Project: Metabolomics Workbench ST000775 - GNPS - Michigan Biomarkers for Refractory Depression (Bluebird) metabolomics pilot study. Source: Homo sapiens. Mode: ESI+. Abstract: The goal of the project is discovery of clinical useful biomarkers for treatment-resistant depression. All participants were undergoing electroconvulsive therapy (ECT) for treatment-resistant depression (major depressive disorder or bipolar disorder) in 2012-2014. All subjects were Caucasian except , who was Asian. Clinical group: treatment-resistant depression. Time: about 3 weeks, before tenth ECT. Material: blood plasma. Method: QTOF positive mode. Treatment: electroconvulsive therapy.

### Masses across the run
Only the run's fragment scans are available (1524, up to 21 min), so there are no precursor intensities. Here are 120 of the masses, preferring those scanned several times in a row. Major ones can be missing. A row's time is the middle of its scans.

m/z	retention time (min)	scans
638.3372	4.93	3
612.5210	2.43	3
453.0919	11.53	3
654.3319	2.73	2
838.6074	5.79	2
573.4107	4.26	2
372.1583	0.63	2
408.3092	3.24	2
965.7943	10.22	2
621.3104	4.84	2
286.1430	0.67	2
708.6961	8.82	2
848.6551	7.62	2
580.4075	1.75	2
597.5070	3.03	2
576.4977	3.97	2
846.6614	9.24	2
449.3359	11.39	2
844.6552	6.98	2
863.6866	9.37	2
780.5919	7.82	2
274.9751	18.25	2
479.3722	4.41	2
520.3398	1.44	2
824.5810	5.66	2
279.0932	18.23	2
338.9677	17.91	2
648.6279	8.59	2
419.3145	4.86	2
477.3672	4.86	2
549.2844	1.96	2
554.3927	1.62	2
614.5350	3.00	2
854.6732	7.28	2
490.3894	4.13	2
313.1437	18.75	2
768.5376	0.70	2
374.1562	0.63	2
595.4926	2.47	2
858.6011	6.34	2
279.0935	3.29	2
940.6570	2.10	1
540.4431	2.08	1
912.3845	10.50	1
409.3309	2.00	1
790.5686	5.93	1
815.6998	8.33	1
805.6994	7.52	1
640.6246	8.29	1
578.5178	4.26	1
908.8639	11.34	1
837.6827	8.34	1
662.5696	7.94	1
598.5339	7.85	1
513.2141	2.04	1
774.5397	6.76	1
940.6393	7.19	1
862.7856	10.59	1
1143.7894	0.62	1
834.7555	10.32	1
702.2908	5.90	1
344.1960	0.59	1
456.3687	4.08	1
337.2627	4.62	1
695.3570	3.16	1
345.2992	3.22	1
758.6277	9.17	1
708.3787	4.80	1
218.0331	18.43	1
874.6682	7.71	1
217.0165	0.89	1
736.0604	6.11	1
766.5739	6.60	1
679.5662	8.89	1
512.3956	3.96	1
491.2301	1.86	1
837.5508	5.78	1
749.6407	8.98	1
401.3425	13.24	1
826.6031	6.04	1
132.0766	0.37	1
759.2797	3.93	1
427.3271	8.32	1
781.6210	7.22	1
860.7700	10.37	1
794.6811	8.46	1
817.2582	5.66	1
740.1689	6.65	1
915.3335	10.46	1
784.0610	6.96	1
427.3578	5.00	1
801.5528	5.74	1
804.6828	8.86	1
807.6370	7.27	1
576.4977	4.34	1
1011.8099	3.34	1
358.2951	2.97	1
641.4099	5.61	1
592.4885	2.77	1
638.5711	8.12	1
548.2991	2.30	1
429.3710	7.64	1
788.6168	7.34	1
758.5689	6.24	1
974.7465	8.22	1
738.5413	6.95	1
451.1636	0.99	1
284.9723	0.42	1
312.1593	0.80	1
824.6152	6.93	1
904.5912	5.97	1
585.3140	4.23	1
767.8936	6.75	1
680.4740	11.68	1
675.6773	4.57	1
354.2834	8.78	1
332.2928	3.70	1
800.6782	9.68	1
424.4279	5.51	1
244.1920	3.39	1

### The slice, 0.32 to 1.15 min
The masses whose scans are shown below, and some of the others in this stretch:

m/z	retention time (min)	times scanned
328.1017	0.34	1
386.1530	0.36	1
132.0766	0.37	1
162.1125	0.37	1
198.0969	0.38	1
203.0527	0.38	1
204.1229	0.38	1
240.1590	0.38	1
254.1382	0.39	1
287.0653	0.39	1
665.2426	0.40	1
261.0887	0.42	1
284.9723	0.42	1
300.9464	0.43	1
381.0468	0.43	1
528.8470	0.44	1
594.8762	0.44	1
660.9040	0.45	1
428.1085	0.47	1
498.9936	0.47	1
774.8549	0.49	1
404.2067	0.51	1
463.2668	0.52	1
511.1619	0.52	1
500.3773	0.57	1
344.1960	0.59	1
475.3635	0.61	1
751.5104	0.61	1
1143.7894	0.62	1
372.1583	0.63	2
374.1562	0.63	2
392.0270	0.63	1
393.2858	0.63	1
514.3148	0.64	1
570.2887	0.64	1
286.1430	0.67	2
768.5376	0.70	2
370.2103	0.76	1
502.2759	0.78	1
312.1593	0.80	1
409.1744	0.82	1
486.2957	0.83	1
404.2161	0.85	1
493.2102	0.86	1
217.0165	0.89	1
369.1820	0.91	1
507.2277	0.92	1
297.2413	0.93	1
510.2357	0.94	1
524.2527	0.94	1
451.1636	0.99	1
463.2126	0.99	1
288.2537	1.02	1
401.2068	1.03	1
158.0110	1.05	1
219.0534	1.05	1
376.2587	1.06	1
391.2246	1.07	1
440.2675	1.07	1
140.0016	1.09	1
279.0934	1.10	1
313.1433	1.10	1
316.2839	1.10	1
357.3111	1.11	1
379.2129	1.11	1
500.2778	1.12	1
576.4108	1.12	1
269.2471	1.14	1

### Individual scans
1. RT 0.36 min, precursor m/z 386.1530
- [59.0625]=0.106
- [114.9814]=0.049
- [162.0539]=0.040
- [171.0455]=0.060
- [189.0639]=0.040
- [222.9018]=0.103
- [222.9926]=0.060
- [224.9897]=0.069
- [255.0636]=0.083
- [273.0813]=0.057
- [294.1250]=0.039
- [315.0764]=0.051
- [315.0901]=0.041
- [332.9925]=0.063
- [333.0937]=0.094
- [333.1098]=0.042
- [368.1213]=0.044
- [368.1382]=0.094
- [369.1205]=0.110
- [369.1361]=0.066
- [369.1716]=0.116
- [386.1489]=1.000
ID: Unassigned.

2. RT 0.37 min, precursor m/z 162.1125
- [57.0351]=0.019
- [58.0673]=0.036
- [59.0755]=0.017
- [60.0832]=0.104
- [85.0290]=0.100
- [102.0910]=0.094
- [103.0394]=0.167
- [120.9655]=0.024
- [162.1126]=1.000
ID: Composition C7H16NO3+; not identified further. Confidence 1.00. Likely class: Organonitrogen compounds.
Peaks: 162.1126 precursor | 103.0394 C4H7O3+ loss of C3H9N | 102.0910 C5H12NO+ loss of C2H4O2 | 85.0290 C4H5O2+

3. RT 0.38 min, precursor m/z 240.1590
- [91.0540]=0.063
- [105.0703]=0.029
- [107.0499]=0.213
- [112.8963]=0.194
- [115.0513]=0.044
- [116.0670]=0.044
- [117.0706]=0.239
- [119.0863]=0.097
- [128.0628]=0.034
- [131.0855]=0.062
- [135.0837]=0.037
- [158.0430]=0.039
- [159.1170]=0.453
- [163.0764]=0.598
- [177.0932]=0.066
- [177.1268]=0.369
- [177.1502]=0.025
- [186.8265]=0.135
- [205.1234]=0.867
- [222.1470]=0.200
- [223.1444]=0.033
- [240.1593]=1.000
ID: Composition C13H22NO3+; not identified further. Confidence 1.00.
Peaks: 240.1593 precursor | 205.1234 C13H17O2+ loss of H2O + NH3 | 163.0764 C10H11O2+ | 159.1170 C12H15+ | 131.0855 C10H11+ | 119.0863 C9H11+ | 117.0706 C9H9+ | 107.0499 C7H7O+ | 91.0540 C7H7+

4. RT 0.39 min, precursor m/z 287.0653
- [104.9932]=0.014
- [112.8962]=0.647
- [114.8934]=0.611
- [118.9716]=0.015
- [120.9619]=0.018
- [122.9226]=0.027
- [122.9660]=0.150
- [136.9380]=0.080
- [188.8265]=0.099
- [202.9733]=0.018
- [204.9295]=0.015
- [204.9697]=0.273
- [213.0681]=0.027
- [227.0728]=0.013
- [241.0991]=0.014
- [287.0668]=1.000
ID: Likely inorganic or metal-containing ion. Confidence 0.80.

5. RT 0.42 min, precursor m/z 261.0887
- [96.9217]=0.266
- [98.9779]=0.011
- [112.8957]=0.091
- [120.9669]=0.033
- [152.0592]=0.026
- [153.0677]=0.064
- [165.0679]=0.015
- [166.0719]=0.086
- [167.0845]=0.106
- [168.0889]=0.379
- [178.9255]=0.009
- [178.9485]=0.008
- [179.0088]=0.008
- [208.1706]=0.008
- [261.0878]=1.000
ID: Composition C13H18KO3+; not identified further. This ion alone may not settle the call.

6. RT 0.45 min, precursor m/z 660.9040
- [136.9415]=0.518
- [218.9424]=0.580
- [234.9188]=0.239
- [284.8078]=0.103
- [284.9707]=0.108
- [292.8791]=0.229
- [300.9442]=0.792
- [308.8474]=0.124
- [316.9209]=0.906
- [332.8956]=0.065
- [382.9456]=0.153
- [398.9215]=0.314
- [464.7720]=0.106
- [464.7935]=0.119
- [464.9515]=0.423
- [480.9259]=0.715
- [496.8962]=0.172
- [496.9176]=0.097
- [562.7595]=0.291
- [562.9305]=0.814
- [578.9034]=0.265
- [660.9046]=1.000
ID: Likely inorganic or metal-containing ion. Confidence 0.80.

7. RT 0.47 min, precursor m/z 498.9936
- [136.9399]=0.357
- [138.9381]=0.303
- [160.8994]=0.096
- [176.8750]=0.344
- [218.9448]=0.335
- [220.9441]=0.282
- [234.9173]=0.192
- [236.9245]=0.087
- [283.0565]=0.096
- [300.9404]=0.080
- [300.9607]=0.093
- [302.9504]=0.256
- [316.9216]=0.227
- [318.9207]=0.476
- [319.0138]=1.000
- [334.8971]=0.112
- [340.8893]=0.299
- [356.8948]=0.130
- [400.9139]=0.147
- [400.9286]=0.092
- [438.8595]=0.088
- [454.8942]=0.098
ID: Likely inorganic or metal-containing ion. Confidence 0.65.

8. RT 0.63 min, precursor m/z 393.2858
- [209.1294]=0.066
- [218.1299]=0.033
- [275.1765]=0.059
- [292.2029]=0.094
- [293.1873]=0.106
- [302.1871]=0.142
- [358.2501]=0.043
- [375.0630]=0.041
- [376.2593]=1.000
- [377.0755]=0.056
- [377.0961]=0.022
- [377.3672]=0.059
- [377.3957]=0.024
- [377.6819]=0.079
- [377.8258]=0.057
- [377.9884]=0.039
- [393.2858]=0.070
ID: Composition C21H37N4O3+; not identified further. Confidence 0.97. Likely class: Benzene and substituted derivatives.
Peaks: 393.2858 precursor | 376.2593 C21H34N3O3+ loss of NH3 | 358.2501 C21H32N3O2+ loss of H2O + NH3 | 302.1871 C19H26O3+• | 293.1873 C16H25N2O3+ | 292.2029 C16H26N3O2+ | 275.1765 C16H23N2O2+ | 209.1294 C11H17N2O2+

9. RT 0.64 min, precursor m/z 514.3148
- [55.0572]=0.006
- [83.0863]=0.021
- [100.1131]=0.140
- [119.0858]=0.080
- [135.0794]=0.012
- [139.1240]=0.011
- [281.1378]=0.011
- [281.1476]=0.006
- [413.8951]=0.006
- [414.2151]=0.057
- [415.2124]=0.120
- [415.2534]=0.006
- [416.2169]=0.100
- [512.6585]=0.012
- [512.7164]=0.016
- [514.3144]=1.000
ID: Formula C29H38F3N5 ([M+H]+), rings plus double bonds: 12. No structure assigned.
Peaks: 514.3144 precursor | 416.2169 C23H27F3N4+• | 415.2124 C23H26F3N4+ loss of C6H13N | 414.2151 C24H27F3N3+ | 139.1240 C8H15N2+ | 119.0858 C9H11+ | 100.1131 C6H14N+ | 83.0863 C6H11+

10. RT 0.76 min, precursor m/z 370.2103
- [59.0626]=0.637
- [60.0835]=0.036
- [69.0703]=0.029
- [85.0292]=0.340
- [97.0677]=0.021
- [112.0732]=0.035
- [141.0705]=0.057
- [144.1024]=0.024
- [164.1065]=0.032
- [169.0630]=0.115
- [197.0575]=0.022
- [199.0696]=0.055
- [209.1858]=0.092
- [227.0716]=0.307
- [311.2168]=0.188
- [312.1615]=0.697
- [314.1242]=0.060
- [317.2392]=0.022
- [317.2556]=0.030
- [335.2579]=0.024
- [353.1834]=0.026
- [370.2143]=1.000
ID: By mass alone: 141.0705 C11H9+, 85.0292 C4H5O2+.

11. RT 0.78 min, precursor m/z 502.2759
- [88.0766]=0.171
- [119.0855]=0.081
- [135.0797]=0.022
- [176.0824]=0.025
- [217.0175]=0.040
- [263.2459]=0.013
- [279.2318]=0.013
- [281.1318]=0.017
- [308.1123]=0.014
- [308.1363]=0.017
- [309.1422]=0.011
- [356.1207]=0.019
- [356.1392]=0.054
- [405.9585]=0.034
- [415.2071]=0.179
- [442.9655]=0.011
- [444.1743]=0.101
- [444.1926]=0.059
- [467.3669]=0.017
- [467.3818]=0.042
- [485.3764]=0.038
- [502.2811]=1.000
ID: By mass alone: 119.0855 C9H11+, 88.0766 C4H10NO+.

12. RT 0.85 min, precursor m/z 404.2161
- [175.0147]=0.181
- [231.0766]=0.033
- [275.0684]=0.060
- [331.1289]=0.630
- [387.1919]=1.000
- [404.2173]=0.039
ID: Losses from the precursor: NH3 to 387.1919. Candidate ion formulas, none certain: C21H30N3O5+ 0.44.

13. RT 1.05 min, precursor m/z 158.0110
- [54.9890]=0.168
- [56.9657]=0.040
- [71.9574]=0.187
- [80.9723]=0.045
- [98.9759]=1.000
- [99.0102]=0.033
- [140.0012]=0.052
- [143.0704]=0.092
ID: Reads as calcium adduct ion (CaC2H6N4O2+). Confidence 0.59.

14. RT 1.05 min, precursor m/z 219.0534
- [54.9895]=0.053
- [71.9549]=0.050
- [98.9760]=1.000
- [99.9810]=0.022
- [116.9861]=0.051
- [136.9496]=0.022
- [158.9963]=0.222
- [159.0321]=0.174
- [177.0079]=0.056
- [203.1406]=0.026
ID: Likely metal adduct ion. Confidence 0.60.

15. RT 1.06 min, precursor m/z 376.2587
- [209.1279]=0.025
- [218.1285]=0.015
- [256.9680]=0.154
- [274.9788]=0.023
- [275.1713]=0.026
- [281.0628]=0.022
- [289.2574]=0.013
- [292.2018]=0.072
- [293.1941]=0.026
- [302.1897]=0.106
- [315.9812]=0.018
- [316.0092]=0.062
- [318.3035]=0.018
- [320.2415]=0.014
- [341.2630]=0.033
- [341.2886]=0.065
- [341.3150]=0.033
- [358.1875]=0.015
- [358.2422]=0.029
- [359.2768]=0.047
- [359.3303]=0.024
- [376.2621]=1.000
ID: Best ion formula, uncertain: C21H34N3O3+. This spectrum alone may not be enough to confirm it.

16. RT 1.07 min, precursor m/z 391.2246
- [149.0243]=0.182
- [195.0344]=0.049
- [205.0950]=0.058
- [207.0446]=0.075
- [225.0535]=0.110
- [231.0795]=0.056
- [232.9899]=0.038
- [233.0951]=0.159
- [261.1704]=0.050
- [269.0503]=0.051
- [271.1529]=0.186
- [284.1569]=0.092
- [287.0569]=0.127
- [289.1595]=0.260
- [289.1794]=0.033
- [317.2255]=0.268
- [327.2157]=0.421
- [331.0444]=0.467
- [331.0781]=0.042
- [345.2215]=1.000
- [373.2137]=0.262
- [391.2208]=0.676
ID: Losses from the precursor: H2O to 373.2137, C2H2O3 to 317.2255.

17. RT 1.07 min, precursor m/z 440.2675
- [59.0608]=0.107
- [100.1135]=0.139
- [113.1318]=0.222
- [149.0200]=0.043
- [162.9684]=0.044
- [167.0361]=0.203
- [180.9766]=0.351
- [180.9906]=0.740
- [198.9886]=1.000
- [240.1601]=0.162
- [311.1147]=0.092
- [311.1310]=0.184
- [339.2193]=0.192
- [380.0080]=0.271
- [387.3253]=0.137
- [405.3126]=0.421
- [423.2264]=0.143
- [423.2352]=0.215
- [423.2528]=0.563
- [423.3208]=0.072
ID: Composition C20H42NO7S+; not identified further. This scan alone may not settle the call.

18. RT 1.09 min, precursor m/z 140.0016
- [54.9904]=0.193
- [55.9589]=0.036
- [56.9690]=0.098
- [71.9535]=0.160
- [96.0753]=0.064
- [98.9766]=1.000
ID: Likely inorganic or metal-containing ion. Confidence 0.80.

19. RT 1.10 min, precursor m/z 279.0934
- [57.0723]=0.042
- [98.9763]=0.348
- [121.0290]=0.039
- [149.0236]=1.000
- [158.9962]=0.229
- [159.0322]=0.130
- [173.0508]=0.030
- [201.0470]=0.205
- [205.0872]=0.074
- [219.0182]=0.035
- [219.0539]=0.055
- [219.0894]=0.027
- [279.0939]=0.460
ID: Composition C18H16OP+; not identified further. Some main peaks are unassigned, so the spectrum may be mixed.

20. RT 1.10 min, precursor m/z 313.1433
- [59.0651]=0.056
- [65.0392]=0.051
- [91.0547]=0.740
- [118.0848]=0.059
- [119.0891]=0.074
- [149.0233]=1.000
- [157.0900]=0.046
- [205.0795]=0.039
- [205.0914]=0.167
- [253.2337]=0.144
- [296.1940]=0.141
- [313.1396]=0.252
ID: Candidate ion formulas, none certain: C19H21O4+ 0.89. If C19H21O4+: fragments: 149.0233 C8H5O3+, 91.0547 C7H7+, 65.0392 C5H5+.

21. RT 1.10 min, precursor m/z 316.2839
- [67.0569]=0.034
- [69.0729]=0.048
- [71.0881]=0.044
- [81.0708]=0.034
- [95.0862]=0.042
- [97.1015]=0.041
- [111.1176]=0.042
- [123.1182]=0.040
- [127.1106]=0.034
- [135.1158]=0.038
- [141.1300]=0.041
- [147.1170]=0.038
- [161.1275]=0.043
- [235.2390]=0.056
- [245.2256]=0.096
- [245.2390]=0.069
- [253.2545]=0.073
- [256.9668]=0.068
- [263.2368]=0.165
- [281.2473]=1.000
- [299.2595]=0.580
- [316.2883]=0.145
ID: C18H38NO3+; most likely C18H34O3 as [M+NH4]+. No structure assigned. Confidence 0.97. Likely class: Fatty Acyls.
Candidates for C18H34O3 [M+NH4]+, with the chance of each: 10-Oxooctadecanoic acid, CCCCCCCCC(=O)CCCCCCCCC(=O)O, p=0.19 | FA 18:1+1O, CCCCCCCCC1OC1CCCCCCCC(=O)O, p=0.13 | 9-Oxooctadecanoic acid, CCCCCCCCCC(=O)CCCCCCCC(=O)O, p=0.10 | 8-oxo-octadecanoic acid, CCCCCCCCCCC(=O)CCCCCCC(=O)O, p=0.03 | 12-Oxooctadecanoic acid, CCCCCCC(=O)CCCCCCCCCCC(=O)O, p=0.03 | none of these, p=0.52
Peaks: 316.2883 precursor | 299.2595 C18H35O3+ loss of NH3 | 281.2473 C18H33O2+ loss of H2O + NH3 | 263.2368 C18H31O+ loss of 2 H2O + NH3 | 253.2545 C17H33O+ loss of CH5NO2 | 245.2256 C18H29+ | 111.1176 C8H15+ | 97.1015 C7H13+ | 95.0862 C7H11+

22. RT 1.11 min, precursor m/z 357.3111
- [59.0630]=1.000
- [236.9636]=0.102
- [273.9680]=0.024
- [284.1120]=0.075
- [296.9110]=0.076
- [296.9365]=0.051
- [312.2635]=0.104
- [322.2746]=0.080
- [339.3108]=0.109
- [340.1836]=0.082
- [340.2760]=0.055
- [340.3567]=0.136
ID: Composition C20H41N2O3+; not identified further. This ion alone may not settle the call.

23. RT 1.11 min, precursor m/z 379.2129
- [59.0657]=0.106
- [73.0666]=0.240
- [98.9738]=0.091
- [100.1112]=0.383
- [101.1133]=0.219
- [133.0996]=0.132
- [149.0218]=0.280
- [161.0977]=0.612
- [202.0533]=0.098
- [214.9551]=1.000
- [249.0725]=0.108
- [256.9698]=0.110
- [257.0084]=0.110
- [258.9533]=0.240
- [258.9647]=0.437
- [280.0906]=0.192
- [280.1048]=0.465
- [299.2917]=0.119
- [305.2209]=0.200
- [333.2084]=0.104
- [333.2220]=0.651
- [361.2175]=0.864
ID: Losses from the precursor: CH2O2 to 333.2084.

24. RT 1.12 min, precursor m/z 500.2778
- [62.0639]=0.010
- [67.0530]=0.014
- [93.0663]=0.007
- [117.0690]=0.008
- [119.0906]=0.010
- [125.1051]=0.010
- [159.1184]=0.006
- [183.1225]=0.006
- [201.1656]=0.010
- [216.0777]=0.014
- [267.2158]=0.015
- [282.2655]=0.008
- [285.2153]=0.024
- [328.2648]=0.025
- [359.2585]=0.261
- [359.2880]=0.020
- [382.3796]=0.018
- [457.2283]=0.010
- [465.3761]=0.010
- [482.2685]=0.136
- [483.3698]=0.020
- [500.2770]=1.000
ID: LPE 20:5, C25H42NO7P, [M+H]+; lysophosphatidylethanolamine by its class-specific fragments. Double-bond position and branching are not determined.
Peaks: 500.2770 precursor | 482.2685 C25H41NO6P+ loss of H2O | 359.2585 C23H35O3+ | 328.2648 C22H34NO+ | 216.0777 C9H15NO3P+

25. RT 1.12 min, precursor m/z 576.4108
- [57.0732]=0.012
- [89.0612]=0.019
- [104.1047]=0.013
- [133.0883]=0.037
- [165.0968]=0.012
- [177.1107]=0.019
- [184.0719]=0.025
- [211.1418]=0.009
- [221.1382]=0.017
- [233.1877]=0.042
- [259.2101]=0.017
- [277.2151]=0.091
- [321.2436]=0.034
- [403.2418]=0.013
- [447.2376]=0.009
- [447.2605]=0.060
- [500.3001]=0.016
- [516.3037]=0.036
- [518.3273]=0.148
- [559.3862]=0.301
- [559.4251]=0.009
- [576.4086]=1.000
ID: Best ion formula, uncertain: C30H58NO9+. This spectrum alone may not be enough to confirm it. Confidence 0.61.
Candidates for C30H54O9 [M+NH4]+, with the chance of each: Anapoe-X-114, CC(C)(C)CC(C)(C)c1ccc(OCCOCCOCCOCCOCCOCCOCCOCCO)cc1, p=0.24 | CCCCCCCCc1ccc(OCCOCCOCCOCCOCCOCCOCCOCCO)cc1, p=0.16 | none of these, p=0.60
Peaks: 576.4086 precursor | 559.3862 C30H55O9+ loss of NH3 | 447.2605 C22H39O9+ | 221.1382 C10H21O5+

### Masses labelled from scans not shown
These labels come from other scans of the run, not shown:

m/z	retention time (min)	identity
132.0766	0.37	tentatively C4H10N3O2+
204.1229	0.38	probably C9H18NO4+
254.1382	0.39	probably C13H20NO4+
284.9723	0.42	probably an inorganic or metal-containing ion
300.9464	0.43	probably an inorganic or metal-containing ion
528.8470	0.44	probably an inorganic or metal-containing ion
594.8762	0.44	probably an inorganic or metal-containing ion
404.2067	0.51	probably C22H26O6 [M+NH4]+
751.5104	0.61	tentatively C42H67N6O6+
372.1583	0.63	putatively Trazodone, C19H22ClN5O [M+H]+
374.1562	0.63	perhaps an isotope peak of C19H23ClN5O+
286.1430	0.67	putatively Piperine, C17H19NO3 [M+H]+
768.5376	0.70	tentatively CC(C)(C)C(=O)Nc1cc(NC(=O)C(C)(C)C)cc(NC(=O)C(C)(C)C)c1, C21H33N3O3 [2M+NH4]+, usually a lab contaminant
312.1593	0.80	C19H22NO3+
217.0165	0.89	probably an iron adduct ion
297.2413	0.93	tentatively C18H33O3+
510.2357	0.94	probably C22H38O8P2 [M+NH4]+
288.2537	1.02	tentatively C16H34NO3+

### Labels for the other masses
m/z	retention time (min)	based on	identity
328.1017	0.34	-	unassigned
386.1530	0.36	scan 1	unassigned
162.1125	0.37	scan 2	C7H16NO3+
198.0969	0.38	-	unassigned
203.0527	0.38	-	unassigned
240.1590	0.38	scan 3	C13H22NO3+
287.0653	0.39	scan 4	probably an inorganic or metal-containing ion
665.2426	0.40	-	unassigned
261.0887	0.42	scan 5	probably C13H18KO3+
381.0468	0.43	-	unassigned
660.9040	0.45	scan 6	probably an inorganic or metal-containing ion
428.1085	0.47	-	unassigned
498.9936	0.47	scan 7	probably an inorganic or metal-containing ion
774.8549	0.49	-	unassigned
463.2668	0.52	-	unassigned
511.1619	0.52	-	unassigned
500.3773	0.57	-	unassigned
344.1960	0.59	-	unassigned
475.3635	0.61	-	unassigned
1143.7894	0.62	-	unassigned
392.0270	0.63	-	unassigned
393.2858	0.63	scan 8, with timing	probably [M+NH4]+ of the molecule that gives 768.5376 (C21H33N3O3), usually a lab contaminant
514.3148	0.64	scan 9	probably C29H38F3N5 [M+H]+
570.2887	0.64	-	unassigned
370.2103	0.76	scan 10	unassigned
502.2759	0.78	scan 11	unassigned
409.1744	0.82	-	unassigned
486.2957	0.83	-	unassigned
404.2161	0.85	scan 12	unassigned
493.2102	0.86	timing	probably [M+H]+ of the molecule that gives 510.2357 (C22H38O8P2)
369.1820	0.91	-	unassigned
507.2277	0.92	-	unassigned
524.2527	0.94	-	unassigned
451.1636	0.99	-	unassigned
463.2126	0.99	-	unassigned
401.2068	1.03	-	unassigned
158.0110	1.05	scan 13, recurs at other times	probably a calcium adduct ion (perhaps background, or a peak's tail)
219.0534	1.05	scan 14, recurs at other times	probably a metal adduct ion (perhaps background, or a peak's tail)
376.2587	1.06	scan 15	tentatively C21H34N3O3+
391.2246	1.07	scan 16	unassigned
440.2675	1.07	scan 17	probably C20H42NO7S+
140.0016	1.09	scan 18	probably an inorganic or metal-containing ion
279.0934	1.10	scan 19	probably C18H16OP+ (the spectrum may be mixed)
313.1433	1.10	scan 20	unassigned
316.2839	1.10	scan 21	probably C18H34O3 [M+NH4]+
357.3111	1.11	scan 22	probably C20H41N2O3+
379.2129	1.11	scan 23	unassigned
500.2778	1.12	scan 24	LPE 20:5, C25H42NO7P [M+H]+
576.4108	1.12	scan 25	tentatively C30H58NO9+
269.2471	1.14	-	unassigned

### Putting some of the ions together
- At 0.70 min, 2 masses probably come from one molecule, tentatively CC(C)(C)C(=O)Nc1cc(NC(=O)C(C)(C)C)cc(NC(=O)C(C)(C)C)c1 (C21H33N3O3), usually a lab contaminant: 768.5376 [2M+NH4]+ and 393.2858 [M+NH4]+.
- At 0.94 min, 2 masses probably come from one molecule, C22H38O8P2: 510.2357 [M+NH4]+ and 493.2102 [M+H]+.